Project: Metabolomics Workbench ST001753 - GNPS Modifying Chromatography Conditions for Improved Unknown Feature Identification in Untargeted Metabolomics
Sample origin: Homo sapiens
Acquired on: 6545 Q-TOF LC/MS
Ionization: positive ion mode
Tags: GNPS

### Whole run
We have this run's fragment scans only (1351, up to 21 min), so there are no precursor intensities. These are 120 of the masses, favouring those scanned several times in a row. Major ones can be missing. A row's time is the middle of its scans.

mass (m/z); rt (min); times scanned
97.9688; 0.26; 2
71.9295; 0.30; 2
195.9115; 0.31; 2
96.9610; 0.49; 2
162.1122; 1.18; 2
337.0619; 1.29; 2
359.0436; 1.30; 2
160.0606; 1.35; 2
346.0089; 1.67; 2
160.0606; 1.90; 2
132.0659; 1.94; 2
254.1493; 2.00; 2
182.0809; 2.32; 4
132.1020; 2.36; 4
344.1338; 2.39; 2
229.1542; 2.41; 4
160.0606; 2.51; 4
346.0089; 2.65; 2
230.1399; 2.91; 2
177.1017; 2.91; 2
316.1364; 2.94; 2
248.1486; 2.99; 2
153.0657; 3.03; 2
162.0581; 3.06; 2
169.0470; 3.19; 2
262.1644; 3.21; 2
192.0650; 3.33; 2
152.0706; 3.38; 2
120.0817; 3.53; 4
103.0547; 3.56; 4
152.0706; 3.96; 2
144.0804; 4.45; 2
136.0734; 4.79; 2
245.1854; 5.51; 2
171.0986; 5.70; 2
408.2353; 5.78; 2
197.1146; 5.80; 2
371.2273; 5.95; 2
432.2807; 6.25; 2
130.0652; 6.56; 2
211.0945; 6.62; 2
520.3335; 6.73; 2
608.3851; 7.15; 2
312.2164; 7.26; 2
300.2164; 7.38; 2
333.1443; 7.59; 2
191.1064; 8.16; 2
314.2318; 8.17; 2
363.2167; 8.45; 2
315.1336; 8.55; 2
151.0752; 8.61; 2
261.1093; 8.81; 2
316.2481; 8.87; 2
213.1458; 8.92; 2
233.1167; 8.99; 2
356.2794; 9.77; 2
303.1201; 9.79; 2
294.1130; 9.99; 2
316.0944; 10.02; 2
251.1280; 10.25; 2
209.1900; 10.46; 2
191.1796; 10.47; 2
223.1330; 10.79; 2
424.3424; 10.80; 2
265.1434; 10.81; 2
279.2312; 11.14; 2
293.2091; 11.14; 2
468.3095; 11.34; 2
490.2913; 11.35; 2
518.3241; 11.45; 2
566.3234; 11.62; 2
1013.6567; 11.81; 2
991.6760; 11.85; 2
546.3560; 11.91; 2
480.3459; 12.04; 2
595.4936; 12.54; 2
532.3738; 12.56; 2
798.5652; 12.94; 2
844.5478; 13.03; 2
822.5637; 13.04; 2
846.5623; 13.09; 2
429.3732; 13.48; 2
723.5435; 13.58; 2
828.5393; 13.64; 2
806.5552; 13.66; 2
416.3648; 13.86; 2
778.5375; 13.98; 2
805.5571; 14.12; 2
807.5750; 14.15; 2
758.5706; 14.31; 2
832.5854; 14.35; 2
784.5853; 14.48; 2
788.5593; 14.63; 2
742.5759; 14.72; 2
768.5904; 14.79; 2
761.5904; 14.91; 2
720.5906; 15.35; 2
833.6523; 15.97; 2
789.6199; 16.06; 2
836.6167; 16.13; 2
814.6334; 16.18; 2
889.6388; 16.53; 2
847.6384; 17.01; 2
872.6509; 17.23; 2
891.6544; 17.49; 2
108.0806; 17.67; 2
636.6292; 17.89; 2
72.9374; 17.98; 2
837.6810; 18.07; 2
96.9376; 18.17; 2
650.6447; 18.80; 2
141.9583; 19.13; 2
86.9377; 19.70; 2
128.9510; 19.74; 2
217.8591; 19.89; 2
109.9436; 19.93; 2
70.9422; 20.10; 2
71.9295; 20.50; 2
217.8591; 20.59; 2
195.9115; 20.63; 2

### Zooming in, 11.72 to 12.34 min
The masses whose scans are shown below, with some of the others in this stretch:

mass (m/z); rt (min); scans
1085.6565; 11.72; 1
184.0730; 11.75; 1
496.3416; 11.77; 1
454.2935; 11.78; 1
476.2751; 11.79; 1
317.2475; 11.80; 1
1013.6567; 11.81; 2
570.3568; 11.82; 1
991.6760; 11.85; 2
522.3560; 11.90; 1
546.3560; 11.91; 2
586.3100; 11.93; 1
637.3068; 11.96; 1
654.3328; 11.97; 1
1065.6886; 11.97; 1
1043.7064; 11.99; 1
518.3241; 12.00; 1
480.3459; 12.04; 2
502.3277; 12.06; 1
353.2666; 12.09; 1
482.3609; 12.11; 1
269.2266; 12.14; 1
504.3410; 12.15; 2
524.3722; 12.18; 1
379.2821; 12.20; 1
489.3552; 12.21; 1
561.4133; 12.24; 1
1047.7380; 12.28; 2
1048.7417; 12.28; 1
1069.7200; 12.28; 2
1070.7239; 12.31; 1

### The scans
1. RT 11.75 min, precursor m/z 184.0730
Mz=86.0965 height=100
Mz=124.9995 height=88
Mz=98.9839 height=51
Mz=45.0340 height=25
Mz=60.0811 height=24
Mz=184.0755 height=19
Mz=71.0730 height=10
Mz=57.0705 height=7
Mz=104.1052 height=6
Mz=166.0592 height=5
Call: Ion formula C5H15NO4P+; adduct and structure open. May be an in-source fragment. Confidence 1.00.
Peak assignments: 45.0340 = C2H5O+; 57.0705 = C4H9+; 60.0811 = C3H10N+; 86.0965 = C5H12N+; 98.9839 = H4O4P+; 124.9995 = C2H6O4P+

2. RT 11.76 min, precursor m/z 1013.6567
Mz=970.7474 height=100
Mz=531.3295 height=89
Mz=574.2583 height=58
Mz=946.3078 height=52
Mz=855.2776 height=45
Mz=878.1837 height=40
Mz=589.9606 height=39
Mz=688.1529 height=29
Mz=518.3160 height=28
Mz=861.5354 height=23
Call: Ion formula C48H100N2NaO14P2+; adduct and structure open. A better scan would help confirm this. Much of the strong signal is not assigned to this ion.

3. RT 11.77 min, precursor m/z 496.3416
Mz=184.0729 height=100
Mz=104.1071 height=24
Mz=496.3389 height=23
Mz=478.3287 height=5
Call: Fragments are those of a lysophosphatidylcholine. Mass fits LPC 16:0, C24H50NO7P, as [M+H]+. The spectrum gives chain length, not branching or attachment site.
Peak assignments: 104.1071 = C5H14NO+; 184.0729 = C5H15NO4P+; 478.3287 = C24H49NO6P+; 496.3389 = C24H51NO7P+ precursor

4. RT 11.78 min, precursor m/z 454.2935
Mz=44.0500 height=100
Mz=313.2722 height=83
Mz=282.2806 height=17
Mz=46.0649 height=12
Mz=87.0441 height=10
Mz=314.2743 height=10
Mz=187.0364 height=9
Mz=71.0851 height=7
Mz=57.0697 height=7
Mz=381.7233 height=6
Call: lysophosphatidylethanolamine; LPE 16:0; C21H44NO7P; [M+H]+.
Peak assignments: 44.0500 = C2H6N+; 46.0649 = C2H8N+; 57.0697 = C4H9+; 71.0851 = C5H11+; 87.0441 = C4H7O2+; 187.0364 = C4H12O6P+; 313.2722 = C19H37O3+

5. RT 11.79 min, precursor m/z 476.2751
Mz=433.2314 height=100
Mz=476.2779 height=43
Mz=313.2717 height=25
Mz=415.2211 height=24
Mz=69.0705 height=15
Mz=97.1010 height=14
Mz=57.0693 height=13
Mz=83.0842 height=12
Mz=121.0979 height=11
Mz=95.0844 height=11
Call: Appears at about the same time as scan 4, and together they fit one molecule, C21H44NO7P, as [M+H]+ there and [M+Na]+ here. Likely the lipid LPE 16:0 (C21H44NO7P, [M+Na]+). Confidence 0.81.
Peak assignments: 57.0693 = C4H9+; 69.0705 = C5H9+; 95.0844 = C7H11+; 97.1010 = C7H13+; 313.2717 = C19H37O3+; 415.2211 = C19H37NaO6P+; 433.2314 = C19H39NaO7P+; 476.2779 = C21H44NNaO7P+ precursor

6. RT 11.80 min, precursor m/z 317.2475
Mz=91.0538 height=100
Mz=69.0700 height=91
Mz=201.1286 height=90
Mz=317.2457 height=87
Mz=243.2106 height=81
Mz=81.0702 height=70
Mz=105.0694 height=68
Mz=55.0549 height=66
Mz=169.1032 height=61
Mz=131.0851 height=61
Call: Ion formula C21H33O2+; adduct and structure open. Confidence 1.00.
Peak assignments: 55.0549 = C4H7+; 69.0700 = C5H9+; 81.0702 = C6H9+; 91.0538 = C7H7+; 105.0694 = C8H9+; 131.0851 = C10H11+; 243.2106 = C18H27+; 317.2457 = C21H33O2+ precursor

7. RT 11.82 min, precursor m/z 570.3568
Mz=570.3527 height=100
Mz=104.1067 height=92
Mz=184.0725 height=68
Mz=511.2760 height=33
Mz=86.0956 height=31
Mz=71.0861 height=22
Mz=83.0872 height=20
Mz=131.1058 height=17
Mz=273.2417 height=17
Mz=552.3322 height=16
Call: [M+H]+ of LPC 22:5, C30H52NO7P (rule-based lipid annotation). Double-bond position and branching are not determined.
Peak assignments: 71.0861 = C5H11+; 86.0956 = C5H12N+; 104.1067 = C5H14NO+; 131.1058 = C7H15O2+; 184.0725 = C5H15NO4P+; 273.2417 = C16H33O3+; 570.3527 = C30H53NO7P+ precursor

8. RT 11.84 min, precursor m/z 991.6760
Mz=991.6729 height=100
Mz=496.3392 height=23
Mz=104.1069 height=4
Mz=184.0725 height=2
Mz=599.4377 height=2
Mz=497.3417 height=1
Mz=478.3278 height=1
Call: Best ion formula, uncertain: C48H101N2O14P2+. Confidence 0.82.
Peak assignments: 104.1069 = C5H14NO+; 184.0725 = C5H15NO4P+; 478.3278 = C24H49NO6P+; 991.6729 = C48H101N2O14P2+ precursor

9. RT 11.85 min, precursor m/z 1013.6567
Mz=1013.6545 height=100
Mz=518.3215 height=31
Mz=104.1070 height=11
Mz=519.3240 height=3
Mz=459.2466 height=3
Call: Comes out with scan 3, and together they fit one molecule, C24H50NO7P, as [M+H]+ there and [2M+Na]+ here. So this ion is probably C48H100N2NaO14P2+.
Peak assignments: 104.1070 = C5H14NO+; 1013.6545 = C48H100N2NaO14P2+ precursor

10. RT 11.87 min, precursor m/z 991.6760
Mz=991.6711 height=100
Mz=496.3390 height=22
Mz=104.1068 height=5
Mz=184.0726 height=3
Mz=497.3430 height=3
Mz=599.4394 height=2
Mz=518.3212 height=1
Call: Best ion formula, uncertain: C48H101N2O14P2+. Confidence 0.82.
Peak assignments: 104.1068 = C5H14NO+; 184.0726 = C5H15NO4P+; 599.4394 = C29H64N2O8P+; 991.6711 = C48H101N2O14P2+ precursor

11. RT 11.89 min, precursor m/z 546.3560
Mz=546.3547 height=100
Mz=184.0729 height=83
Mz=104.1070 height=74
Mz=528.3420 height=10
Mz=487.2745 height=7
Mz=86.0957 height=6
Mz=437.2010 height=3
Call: Fragments are those of a lysophosphatidylcholine. Mass fits LPC 20:3, C28H52NO7P, as [M+H]+. Double-bond position and branching are not determined.
Peak assignments: 86.0957 = C5H12N+; 104.1070 = C5H14NO+; 184.0729 = C5H15NO4P+; 528.3420 = C28H51NO6P+; 546.3547 = C28H53NO7P+ precursor

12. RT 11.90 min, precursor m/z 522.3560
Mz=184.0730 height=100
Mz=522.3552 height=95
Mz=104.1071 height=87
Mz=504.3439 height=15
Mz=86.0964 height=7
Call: Lipid: LPC 18:1 (C26H52NO7P, [M+H]+).
Peak assignments: 86.0964 = C5H12N+; 104.1071 = C5H14NO+; 184.0730 = C5H15NO4P+; 504.3439 = C26H51NO6P+; 522.3552 = C26H53NO7P+ precursor

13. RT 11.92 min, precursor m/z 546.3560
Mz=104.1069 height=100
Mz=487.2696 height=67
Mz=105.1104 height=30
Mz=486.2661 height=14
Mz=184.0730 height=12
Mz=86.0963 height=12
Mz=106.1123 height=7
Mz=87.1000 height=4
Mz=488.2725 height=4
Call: Tentatively the lipid LPC 20:3 (C28H52NO7P, [M+H]+). A better scan would help confirm this. Confidence 0.68.
Peak assignments: 86.0963 = C5H12N+; 104.1069 = C5H14NO+; 184.0730 = C5H15NO4P+

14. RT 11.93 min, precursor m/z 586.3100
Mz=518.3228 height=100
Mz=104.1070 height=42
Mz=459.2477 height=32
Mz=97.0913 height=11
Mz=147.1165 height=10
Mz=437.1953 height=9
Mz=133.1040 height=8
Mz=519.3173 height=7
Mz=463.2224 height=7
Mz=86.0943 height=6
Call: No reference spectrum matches. No confident formula. By mass alone: 147.1165 C11H15+, 104.1070 C5H14NO+.

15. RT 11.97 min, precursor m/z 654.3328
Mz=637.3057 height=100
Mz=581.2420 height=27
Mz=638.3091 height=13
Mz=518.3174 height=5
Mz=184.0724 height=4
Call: Best ion formula, uncertain: C33H54NO8P2+. The call may need more than this one scan. Confidence 0.66.
Peak assignments: 184.0724 = C5H15NO4P+; 518.3174 = C26H50NO5P2+; 581.2420 = C29H43O8P2+; 637.3057 = C33H51O8P2+
Chance of each structure for C33H50O8P2 [M+NH4]+: CC(C)(C)c1ccc(OP2(=O)OCC3(CO2)COP(=O)(Oc2ccc(C(C)(C)C)cc2C(C)(C)C)OC3)c(C(C)(C)C)c1 (0.34); not listed (0.66)

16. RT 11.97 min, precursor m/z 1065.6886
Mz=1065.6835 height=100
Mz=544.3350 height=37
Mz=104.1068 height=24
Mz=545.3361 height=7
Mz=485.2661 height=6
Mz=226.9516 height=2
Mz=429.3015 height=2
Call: Elutes with scan 12, and the two masses fit one molecule, C26H52NO7P, as [M+H]+ there and [2M+Na]+ here. So this ion is probably C52H104N2NaO14P2+.

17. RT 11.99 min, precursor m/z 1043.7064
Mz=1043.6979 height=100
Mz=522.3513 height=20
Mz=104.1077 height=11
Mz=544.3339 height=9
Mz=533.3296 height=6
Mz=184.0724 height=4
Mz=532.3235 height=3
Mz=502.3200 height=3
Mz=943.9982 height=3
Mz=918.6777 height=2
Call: Ion formula C52H105N2O14P2+; adduct and structure open. A better scan would help confirm this.

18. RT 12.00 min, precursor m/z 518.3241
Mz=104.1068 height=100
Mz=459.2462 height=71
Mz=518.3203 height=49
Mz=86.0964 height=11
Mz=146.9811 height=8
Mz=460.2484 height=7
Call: C24H50NO7P, seen as [M+Na]+: LPC 16:0. Branching and the place of the chain on the backbone are not determined.
Peak assignments: 86.0964 = C5H12N+; 104.1068 = C5H14NO+; 146.9811 = C2H5NaO4P+; 459.2462 = C21H41NaO7P+; 518.3203 = C24H50NNaO7P+ precursor

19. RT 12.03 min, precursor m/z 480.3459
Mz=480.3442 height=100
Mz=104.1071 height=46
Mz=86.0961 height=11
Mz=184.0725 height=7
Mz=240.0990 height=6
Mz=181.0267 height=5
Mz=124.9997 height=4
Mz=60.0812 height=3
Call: Ion formula C24H51NO6P+; adduct and structure open. Confidence 1.00. Class: Glycerophospholipids.
Peak assignments: 60.0812 = C3H10N+; 86.0961 = C5H12N+; 104.1071 = C5H14NO+; 124.9997 = C2H6O4P+; 181.0267 = C5H10O5P+; 184.0725 = C5H15NO4P+; 240.0990 = C8H19NO5P+; 480.3442 = C24H51NO6P+ precursor

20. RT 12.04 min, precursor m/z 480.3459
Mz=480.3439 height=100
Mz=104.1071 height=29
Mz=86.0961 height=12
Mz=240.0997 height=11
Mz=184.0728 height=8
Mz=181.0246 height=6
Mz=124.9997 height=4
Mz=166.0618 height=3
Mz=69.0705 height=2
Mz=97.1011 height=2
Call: Likely formula C24H50NO6P ([M+H]+, ion C24H51NO6P+). Confidence 0.94.
Peak assignments: 69.0705 = C5H9+; 86.0961 = C5H12N+; 97.1011 = C7H13+; 104.1071 = C5H14NO+; 124.9997 = C2H6O4P+; 166.0618 = C5H13NO3P+; 184.0728 = C5H15NO4P+; 240.0997 = C8H19NO5P+; 480.3439 = C24H51NO6P+ precursor

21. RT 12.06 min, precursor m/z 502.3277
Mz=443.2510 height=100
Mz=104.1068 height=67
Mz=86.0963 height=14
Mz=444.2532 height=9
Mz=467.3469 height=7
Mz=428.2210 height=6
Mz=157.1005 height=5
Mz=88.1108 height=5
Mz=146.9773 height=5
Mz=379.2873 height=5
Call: Elutes with scan 20, and together they fit one molecule, C24H50NO6P, as [M+H]+ there and [M+Na]+ here. That would make the ion C24H50NNaO6P+.
Peak assignments: 86.0963 = C5H12N+; 104.1068 = C5H14NO+; 157.1005 = C12H13+; 443.2510 = C21H41NaO6P+

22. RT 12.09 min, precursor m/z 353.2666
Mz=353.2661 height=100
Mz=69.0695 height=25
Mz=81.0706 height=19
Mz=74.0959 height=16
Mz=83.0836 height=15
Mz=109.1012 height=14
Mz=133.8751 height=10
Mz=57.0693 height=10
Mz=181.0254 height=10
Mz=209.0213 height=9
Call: Best ion formula, uncertain: C21H37O4+. The call may need more than this one scan.

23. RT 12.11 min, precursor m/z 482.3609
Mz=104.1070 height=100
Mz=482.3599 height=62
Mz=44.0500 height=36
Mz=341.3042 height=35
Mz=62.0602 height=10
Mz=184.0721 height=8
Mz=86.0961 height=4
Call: C24H52NO6P, [M+H]+: LPC O-16:0 or an isomer (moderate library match).
Peak assignments: 86.0961 = C5H12N+; 104.1070 = C5H14NO+; 184.0721 = C5H15NO4P+; 482.3599 = C24H53NO6P+ precursor

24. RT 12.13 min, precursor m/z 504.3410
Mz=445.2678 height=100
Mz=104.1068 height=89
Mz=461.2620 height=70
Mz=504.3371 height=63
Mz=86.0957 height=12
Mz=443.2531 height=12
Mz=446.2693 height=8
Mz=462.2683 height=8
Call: Appears at about the same time as scan 23, and together they fit one molecule, C24H52NO6P, as [M+H]+ there and [M+Na]+ here. Without that clue: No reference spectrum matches. No confident formula. Mass differences fit C3H9N to 445.2678. By mass alone: 104.1068 C5H14NO+, 86.0957 C5H12N+.

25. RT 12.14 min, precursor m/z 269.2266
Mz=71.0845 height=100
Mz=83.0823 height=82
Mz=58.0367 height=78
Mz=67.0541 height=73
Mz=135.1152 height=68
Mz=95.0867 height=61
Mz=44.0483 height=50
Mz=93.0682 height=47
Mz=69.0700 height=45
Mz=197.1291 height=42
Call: The ion at 135.1152 would be the monomer if this is a proton-bound dimer. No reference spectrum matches. No confident formula. By mass alone: 69.0700 C5H9+, 67.0541 C5H7+.

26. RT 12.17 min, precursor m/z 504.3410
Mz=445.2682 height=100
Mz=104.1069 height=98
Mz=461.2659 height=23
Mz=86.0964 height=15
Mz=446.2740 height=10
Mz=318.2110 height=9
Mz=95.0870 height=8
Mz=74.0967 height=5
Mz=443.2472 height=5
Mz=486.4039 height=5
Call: Appears at about the same time as scan 23, and the two masses fit one molecule, C24H52NO6P, as [M+H]+ there and [M+Na]+ here. From this scan alone: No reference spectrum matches. No confident formula. Mass differences fit C3H9N to 445.2682. By mass alone: 104.1069 C5H14NO+, 86.0964 C5H12N+, 74.0967 C4H12N+.

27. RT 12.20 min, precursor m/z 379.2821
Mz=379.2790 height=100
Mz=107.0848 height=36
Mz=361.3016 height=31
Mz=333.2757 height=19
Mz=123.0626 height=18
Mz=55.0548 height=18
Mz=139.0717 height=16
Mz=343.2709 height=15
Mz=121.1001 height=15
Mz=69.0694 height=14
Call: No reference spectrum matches. No confident formula. Mass differences fit CH2O2 to 333.2757. By mass alone: 107.0848 C8H11+, 69.0694 C5H9+, 55.0548 C4H7+.

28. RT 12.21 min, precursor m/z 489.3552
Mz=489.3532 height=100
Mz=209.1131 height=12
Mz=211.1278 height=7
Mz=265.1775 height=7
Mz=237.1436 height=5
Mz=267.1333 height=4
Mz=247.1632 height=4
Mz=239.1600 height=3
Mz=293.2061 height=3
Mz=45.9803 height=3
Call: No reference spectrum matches. No confident formula.

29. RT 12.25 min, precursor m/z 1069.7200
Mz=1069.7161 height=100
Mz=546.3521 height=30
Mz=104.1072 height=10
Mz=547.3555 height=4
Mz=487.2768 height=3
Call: Ion formula C52H108N2NaO14P2+; adduct and structure open.

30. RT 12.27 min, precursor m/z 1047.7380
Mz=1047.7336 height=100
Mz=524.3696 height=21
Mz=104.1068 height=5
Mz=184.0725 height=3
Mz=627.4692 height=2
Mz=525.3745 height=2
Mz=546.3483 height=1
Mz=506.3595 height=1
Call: Ion formula C52H109N2O14P2+; adduct and structure open.

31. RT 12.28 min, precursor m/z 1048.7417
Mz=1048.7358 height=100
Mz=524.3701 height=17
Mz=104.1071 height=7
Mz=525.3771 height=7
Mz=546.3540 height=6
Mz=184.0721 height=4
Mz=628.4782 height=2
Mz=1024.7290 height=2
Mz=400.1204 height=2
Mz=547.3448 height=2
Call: Ion formula C52H109N2O14P2+; adduct and structure open. What was isolated is the M+1 isotope of that ion.

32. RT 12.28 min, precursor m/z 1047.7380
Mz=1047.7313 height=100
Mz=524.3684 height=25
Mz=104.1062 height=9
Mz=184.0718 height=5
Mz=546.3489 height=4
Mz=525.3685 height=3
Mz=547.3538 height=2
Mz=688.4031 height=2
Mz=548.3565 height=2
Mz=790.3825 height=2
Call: Ion formula C52H109N2O14P2+; adduct and structure open. This ion alone may not settle the call.

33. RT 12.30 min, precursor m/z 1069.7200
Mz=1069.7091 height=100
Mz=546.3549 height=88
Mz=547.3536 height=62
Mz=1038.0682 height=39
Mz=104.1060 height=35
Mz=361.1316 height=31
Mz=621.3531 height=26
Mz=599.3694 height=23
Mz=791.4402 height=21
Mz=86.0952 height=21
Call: Ion formula C52H108N2NaO14P2+; adduct and structure open. A better scan would help confirm this.

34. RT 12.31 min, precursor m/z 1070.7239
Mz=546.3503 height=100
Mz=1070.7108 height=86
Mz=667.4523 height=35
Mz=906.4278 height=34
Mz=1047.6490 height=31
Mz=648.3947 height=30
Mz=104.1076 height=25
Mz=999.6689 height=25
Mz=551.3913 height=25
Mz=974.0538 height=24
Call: Best ion formula, uncertain: C52H108N2NaO14P2+. What was isolated is the M+1 isotope of that ion.

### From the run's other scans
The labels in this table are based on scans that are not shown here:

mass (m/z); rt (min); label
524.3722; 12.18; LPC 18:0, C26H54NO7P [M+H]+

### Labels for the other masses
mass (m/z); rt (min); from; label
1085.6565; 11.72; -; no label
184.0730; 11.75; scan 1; C5H15NO4P+
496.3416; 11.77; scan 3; LPC 16:0, C24H50NO7P [M+H]+
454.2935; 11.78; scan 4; LPE 16:0, C21H44NO7P [M+H]+
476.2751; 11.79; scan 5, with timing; probably [M+Na]+ of the molecule that gives 454.2935 (LPE 16:0)
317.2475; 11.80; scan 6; C21H33O2+
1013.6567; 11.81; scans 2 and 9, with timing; probably [2M+Na]+ of the molecule that gives 496.3416 (LPC 16:0)
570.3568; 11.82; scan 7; LPC 22:5, C30H52NO7P [M+H]+
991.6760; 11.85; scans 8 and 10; tentatively C48H101N2O14P2+
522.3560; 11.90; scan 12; LPC 18:1, C26H52NO7P [M+H]+
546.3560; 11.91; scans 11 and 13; LPC 20:3, C28H52NO7P [M+H]+
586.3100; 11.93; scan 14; no label
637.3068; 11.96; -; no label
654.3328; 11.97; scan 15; tentatively C33H54NO8P2+
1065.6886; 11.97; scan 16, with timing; probably [2M+Na]+ of the molecule that gives 522.3560 (LPC 18:1)
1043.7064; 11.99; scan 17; probably C52H105N2O14P2+
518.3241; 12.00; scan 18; putatively LPC 16:0, C24H50NO7P [M+Na]+
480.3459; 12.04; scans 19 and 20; probably C24H50NO6P [M+H]+
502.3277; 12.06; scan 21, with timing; probably [M+Na]+ of the molecule that gives 480.3459 (C24H50NO6P)
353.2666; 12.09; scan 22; tentatively C21H37O4+
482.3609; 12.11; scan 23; tentatively LPC O-16:0 or an isomer, C24H52NO6P [M+H]+
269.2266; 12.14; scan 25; no label
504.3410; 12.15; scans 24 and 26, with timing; probably [M+Na]+ of the molecule that gives 482.3609 (tentatively LPC O-16:0 or an isomer)
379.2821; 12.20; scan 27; no label
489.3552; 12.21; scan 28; no label
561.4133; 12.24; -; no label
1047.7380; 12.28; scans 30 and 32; probably C52H109N2O14P2+
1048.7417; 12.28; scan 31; perhaps an isotope peak of C52H109N2O14P2+
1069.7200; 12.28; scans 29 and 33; probably C52H108N2NaO14P2+
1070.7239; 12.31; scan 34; perhaps an isotope peak of C52H108N2NaO14P2+

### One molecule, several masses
- At 11.77 min, 2 masses probably come from one molecule, LPC 16:0 (C24H50NO7P): 496.3416 [M+H]+ and 1013.6567 [2M+Na]+.
- At 11.78 min, 2 masses probably come from one molecule, LPE 16:0 (C21H44NO7P): 454.2935 [M+H]+ and 476.2751 [M+Na]+.
- At 11.90 min, 2 masses probably come from one molecule, LPC 18:1 (C26H52NO7P): 522.3560 [M+H]+ and 1065.6886 [2M+Na]+.
- At 12.04 min, 2 masses probably come from one molecule, C24H50NO6P: 480.3459 [M+H]+ and 502.3277 [M+Na]+.
- At 12.11 min, 2 masses probably come from one molecule, tentatively LPC O-16:0 or an isomer (C24H52NO6P): 482.3609 [M+H]+ and 504.3410 [M+Na]+.